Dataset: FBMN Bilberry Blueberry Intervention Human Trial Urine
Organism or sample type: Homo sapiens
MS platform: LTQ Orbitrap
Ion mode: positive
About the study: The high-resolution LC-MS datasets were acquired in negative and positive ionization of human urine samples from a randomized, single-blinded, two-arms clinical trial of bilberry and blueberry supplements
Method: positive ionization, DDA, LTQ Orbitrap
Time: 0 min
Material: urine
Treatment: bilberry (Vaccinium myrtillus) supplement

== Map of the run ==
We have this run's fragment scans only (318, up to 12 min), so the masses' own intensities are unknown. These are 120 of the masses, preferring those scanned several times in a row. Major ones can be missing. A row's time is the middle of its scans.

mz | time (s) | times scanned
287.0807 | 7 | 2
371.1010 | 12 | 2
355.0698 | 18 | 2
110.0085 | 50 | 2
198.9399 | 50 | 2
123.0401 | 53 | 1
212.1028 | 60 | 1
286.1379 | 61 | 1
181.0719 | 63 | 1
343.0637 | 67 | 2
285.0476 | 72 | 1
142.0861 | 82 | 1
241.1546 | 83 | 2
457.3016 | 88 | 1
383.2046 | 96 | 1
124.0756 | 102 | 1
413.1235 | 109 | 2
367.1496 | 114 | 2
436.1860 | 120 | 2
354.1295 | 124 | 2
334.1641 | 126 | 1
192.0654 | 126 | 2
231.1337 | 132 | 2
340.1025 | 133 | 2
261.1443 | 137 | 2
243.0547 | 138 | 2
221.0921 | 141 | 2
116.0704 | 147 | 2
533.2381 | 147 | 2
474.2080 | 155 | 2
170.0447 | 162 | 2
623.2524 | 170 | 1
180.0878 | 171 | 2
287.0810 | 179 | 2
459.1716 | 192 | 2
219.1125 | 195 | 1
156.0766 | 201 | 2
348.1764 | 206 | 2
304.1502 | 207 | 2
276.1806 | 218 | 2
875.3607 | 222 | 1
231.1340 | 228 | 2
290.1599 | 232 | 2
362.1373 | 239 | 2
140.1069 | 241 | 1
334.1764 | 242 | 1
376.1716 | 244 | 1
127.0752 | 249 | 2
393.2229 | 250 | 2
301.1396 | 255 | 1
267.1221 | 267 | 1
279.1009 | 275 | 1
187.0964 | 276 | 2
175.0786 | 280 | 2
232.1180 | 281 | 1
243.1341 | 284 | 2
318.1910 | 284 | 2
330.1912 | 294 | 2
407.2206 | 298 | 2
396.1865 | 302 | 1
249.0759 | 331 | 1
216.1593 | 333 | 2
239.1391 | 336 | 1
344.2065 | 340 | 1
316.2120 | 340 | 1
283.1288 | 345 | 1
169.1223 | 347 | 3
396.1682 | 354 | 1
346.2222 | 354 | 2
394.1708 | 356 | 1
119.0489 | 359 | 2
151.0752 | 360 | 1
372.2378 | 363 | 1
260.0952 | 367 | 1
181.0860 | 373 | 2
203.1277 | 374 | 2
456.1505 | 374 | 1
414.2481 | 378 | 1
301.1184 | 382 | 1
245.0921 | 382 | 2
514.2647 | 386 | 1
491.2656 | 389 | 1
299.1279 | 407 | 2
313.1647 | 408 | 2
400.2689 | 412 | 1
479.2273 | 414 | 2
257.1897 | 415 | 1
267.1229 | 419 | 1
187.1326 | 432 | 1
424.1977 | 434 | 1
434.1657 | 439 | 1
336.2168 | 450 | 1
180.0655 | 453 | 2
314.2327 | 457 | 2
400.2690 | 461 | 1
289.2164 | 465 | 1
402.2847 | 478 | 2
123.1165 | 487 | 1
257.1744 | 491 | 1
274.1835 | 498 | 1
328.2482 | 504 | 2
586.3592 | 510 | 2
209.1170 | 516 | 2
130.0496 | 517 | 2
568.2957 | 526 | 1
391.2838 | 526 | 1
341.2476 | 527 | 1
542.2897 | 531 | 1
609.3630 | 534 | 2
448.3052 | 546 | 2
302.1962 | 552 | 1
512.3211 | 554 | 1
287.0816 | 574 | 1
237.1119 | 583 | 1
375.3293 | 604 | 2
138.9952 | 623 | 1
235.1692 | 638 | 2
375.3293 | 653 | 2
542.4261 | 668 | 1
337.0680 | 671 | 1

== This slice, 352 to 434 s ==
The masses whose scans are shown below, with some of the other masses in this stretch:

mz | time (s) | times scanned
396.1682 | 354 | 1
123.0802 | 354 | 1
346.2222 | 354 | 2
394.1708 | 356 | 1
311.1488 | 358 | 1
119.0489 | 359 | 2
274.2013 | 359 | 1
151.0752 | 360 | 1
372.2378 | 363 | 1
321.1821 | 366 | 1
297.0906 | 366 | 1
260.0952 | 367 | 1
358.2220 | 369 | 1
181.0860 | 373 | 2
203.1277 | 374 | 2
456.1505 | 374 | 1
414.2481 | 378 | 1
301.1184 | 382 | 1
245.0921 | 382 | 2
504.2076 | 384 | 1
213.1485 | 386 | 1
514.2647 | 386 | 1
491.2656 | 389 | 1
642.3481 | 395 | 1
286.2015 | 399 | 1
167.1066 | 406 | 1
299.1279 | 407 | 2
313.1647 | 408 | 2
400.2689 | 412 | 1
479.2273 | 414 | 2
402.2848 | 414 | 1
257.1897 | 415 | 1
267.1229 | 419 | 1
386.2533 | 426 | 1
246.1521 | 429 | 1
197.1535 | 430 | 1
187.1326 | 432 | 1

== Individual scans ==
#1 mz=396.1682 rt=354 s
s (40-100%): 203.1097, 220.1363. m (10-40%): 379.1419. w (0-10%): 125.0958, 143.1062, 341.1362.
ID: Best ion formula, uncertain: C16H30NO8S+. Estimated probability 0.58.
Peak formulas, by exact mass: 125.0958 C8H13O+; 203.1097 C10H19O2S+; 220.1363 C10H22NO2S+; 379.1419 C16H27O8S+ loss of NH3

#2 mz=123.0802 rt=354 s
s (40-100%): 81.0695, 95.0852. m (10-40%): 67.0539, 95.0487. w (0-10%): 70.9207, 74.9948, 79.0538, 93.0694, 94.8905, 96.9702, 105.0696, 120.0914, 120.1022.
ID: Ion formula C8H11O+; adduct and structure open. Estimated probability 1.00.
Peak formulas, by exact mass: 67.0539 C5H7+ loss of C3H4O; 79.0538 C6H7+ loss of C2H4O; 81.0695 C6H9+ loss of C2H2O; 93.0694 C7H9+ loss of CH2O; 95.0487 C6H7O+ loss of C2H4; 95.0852 C7H11+ loss of CO; 105.0696 C8H9+ loss of H2O

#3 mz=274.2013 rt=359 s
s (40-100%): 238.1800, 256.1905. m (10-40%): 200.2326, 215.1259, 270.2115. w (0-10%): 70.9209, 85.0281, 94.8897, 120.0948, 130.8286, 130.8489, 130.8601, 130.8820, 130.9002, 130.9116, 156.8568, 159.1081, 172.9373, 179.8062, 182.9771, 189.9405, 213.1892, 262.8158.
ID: Ion formula C14H28NO4+; adduct and structure open. Estimated probability 0.98.
Peak formulas, by exact mass: 85.0281 C4H5O2+; 238.1800 C14H24NO2+ loss of 2 H2O; 256.1905 C14H26NO3+ loss of H2O

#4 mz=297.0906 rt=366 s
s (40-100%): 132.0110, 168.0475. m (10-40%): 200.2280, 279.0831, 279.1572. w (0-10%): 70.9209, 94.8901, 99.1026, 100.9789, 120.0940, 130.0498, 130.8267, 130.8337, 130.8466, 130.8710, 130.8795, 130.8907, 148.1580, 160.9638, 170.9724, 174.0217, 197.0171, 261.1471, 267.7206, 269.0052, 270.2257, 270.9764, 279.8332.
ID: Mass differences fit C5H7NO3 to 168.0475. Tentative formulas, best first: C13H17N2O4S+ 0.17.

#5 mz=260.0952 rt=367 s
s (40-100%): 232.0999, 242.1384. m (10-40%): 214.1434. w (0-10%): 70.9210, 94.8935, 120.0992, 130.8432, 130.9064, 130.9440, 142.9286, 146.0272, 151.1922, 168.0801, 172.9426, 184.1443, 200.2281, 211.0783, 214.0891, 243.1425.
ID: Best ion formula, uncertain: C11H18NO4S+. Estimated probability 0.57. Class: Carboxylic acids and derivatives.
Peak formulas, by exact mass: 214.0891 C10H16NO2S+ loss of CH2O2; 232.0999 C10H18NO3S+ loss of CO

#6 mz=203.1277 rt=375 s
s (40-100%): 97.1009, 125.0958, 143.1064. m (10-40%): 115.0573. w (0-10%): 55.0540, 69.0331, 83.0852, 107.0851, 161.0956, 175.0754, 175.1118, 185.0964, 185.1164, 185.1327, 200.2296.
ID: Ion C10H19O4+, likely [M+H]+ of C10H18O4; structure open. Estimated probability 0.75.
Peak formulas, by exact mass: 55.0540 C4H7+; 83.0852 C6H11+; 97.1009 C7H13+; 107.0851 C8H11+; 125.0958 C8H13O+ loss of C2H6O3; 143.1064 C8H15O2+ loss of C2H4O2; 185.1164 C10H17O3+ loss of H2O

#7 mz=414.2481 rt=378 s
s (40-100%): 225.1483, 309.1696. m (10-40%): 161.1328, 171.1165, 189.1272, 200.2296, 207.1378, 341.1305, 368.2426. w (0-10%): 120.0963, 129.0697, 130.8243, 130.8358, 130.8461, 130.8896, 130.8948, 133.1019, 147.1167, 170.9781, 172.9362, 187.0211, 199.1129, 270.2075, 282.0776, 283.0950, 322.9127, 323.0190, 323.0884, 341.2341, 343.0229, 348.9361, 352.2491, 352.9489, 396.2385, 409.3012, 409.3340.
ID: Ion formula C21H36NO7+; adduct and structure open. Estimated probability 0.91.
Peak formulas, by exact mass: 129.0697 C10H9+; 147.1167 C11H15+; 161.1328 C12H17+; 171.1165 C13H15+; 189.1272 C13H17O+; 207.1378 C13H19O2+; 225.1483 C13H21O3+; 309.1696 C17H25O5+; 368.2426 C20H34NO5+ loss of CH2O2; 396.2385 C21H34NO6+ loss of H2O

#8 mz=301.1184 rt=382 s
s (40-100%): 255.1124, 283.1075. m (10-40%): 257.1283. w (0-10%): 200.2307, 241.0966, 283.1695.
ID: Ion C16H17N2O4+, likely [M+H]+ of C16H16N2O4; structure open. Estimated probability 0.83.
Structure candidates for C16H16N2O4 [M+H]+, most likely first: C=CC1=C(C)C(=CC2=C(C)C(=CCC(=O)O)C(=O)N2)NC1=O (in silico), p=0.05; C=CC1=C(C)C(=O)NC1=CC1=C(C)C(=CCC(=O)O)C(=O)N1 (in silico), p=0.05; something else, p=0.90
Peak formulas, by exact mass: 241.0966 C14H13N2O2+ loss of C2H4O2; 255.1124 C15H15N2O2+ loss of CH2O2; 257.1283 C15H17N2O2+ loss of CO2; 283.1075 C16H15N2O3+ loss of H2O

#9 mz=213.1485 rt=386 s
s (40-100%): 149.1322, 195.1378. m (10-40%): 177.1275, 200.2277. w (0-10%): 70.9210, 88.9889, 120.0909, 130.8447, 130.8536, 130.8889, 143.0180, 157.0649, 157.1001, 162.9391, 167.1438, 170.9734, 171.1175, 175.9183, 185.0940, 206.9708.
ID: Ion C12H21O3+, likely [M+H]+ of C12H20O3; structure open. This scan alone may not settle the call. Estimated probability 0.83.
Peak formulas, by exact mass: 149.1322 C11H17+ loss of CH2O2 + H2O; 177.1275 C12H17O+ loss of 2 H2O; 195.1378 C12H19O2+ loss of H2O

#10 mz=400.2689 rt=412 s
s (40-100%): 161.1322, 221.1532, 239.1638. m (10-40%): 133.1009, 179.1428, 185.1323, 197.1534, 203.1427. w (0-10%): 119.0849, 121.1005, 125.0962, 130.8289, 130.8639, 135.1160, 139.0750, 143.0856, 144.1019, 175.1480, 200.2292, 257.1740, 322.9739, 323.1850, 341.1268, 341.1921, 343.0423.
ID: Ion formula C21H38NO6+; adduct and structure open. Estimated probability 1.00. Class: Fatty Acyls.
Peak formulas, by exact mass: 133.1009 C10H13+; 161.1322 C12H17+; 175.1480 C13H19+; 179.1428 C12H19O+; 185.1323 C14H17+; 197.1534 C12H21O2+; 203.1427 C14H19O+; 221.1532 C14H21O2+; 239.1638 C14H23O3+; 257.1740 C14H25O4+

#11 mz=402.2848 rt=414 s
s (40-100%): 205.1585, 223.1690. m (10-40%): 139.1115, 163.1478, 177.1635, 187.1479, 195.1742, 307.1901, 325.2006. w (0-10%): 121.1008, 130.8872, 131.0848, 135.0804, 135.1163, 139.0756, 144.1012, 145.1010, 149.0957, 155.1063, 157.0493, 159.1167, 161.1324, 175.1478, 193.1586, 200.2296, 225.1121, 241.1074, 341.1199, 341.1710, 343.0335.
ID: Ion formula C21H40NO6+; adduct and structure open. Estimated probability 0.96. Class: Fatty Acyls.
Peak formulas, by exact mass: 121.1008 C9H13+; 131.0848 C10H11+; 135.0804 C9H11O+; 139.1115 C9H15O+; 145.1010 C11H13+; 149.0957 C10H13O+; 155.1063 C9H15O2+; 157.0493 C7H9O4+; 163.1478 C12H19+; 175.1478 C13H19+; 177.1635 C13H21+; 187.1479 C14H19+; 195.1742 C13H23O+; 205.1585 C14H21O+; 223.1690 C14H23O2+; 307.1901 C18H27O4+; 325.2006 C18H29O5+

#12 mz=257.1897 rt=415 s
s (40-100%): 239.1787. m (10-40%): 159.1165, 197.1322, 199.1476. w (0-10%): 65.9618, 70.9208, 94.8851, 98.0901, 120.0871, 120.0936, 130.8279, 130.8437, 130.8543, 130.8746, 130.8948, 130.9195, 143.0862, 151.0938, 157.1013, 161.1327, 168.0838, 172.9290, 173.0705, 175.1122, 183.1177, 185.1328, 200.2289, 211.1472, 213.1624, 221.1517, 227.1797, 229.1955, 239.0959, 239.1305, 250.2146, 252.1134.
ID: Ion formula C18H25O+; adduct and structure open. Estimated probability 1.00.
Structure candidates for C18H24O [M+H]+, most likely first: CC12CC=C3C4=C(CCCC4)CCC3C1CCC2=O, p=0.21; CC12CCC3C(C=C4C=CCCC43C)C1CCC2=O, p=0.05; Cc1ccc2c(c1)C1(C)CCCC(C)(C=O)C1CC2, p=0.03; something else, p=0.71
Peak formulas, by exact mass: 159.1165 C12H15+ loss of C6H10O; 161.1327 C12H17+ loss of C6H8O; 185.1328 C14H17+ loss of C4H8O; 197.1322 C15H17+ loss of C3H8O; 199.1476 C15H19+ loss of C3H6O; 211.1472 C16H19+ loss of C2H6O; 239.1787 C18H23+ loss of H2O

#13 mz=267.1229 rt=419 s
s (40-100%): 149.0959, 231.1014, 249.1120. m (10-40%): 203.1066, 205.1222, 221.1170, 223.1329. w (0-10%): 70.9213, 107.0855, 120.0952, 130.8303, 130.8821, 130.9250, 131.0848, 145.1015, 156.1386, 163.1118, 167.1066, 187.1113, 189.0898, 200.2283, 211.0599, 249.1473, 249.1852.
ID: Ion C14H19O5+, likely [M+H]+ of C14H18O5; structure open. Estimated probability 0.86.
Structure candidates for C14H18O5 [M+H]+, most likely first: CC1(C)CC(=O)C2=C(C1)OC1(O)CC2C2COC1O2, p=0.05; CC1(C=CC(=O)O)CCCC(C)(C=CC(=O)O)C1=O, p=0.05; something else, p=0.90
Peak formulas, by exact mass: 149.0959 C10H13O+; 163.1118 C11H15O+; 167.1066 C10H15O2+; 203.1066 C13H15O2+ loss of CH2O2 + H2O; 205.1222 C13H17O2+ loss of CH2O3; 211.0599 C10H11O5+ loss of C4H8; 221.1170 C13H17O3+ loss of CH2O2; 223.1329 C13H19O3+ loss of CO2; 231.1014 C14H15O3+ loss of 2 H2O; 249.1120 C14H17O4+ loss of H2O

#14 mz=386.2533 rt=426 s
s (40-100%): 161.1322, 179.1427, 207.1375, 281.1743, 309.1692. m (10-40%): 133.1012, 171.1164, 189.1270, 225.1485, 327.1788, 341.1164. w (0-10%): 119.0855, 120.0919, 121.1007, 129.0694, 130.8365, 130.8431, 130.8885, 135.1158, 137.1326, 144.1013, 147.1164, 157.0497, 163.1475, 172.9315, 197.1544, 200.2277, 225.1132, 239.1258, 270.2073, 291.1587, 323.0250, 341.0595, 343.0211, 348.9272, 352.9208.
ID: Ion formula C20H36NO6+; adduct and structure open. Estimated probability 0.99.
Peak formulas, by exact mass: 119.0855 C9H11+; 133.1012 C10H13+; 147.1164 C11H15+; 161.1322 C12H17+; 171.1164 C13H15+; 179.1427 C12H19O+; 189.1270 C13H17O+; 207.1375 C13H19O2+; 225.1485 C13H21O3+; 281.1743 C16H25O4+; 309.1692 C17H25O5+; 327.1788 C17H27O6+ loss of C3H9N

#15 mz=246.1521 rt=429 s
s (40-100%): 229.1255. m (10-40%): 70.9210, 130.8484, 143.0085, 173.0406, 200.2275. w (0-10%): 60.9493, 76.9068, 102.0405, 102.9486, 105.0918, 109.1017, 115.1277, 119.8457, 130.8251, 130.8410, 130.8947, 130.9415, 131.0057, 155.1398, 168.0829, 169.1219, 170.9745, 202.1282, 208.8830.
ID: Best ion formula, uncertain: C12H24NO2S+. Estimated probability 0.80.
Peak formulas, by exact mass: 109.1017 C8H13+; 168.0829 C9H14NS+; 169.1219 C10H17O2+ loss of C2H7NS; 229.1255 C12H21O2S+ loss of NH3

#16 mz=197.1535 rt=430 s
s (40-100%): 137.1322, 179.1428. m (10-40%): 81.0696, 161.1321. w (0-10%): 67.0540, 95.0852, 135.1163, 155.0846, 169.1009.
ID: Ion formula C12H21O2+; adduct and structure open. Estimated probability 1.00.
Peak formulas, by exact mass: 81.0696 C6H9+; 95.0852 C7H11+; 137.1322 C10H17+ loss of C2H4O2; 161.1321 C12H17+ loss of 2 H2O; 179.1428 C12H19O+ loss of H2O

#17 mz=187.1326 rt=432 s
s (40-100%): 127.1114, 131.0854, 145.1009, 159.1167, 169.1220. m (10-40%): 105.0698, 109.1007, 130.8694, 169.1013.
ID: Ion C10H19O3+, likely [M+H]+ of C10H18O3; structure open.

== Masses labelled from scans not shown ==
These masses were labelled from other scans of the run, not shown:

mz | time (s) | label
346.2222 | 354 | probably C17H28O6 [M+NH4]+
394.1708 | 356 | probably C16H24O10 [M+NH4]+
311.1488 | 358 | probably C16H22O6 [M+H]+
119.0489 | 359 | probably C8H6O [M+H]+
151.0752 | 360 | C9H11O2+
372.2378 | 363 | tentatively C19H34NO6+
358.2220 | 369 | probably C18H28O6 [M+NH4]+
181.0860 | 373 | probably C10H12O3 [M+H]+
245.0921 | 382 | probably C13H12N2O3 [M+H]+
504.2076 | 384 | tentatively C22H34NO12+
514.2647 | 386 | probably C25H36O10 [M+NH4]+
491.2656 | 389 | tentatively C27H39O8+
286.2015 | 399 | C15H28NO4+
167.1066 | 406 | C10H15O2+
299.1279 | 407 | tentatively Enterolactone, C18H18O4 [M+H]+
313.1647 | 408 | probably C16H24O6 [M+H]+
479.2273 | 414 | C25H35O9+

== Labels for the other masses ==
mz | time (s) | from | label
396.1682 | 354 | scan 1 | tentatively C16H30NO8S+
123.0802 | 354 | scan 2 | C8H11O+
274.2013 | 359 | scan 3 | C14H28NO4+
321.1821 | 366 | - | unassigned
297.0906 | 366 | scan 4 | unassigned
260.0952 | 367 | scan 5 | tentatively C11H18NO4S+
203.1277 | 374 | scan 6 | probably C10H18O4 [M+H]+
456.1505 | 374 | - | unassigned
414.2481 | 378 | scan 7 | C21H36NO7+
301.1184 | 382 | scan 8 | probably C16H16N2O4 [M+H]+
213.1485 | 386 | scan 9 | probably C12H20O3 [M+H]+
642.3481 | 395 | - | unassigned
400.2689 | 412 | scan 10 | C21H38NO6+
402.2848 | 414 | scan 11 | C21H40NO6+
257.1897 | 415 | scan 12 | C18H25O+
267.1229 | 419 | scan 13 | probably C14H18O5 [M+H]+
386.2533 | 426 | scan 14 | C20H36NO6+
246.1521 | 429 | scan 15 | tentatively C12H24NO2S+
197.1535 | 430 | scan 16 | C12H21O2+
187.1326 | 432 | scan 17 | probably C10H18O3 [M+H]+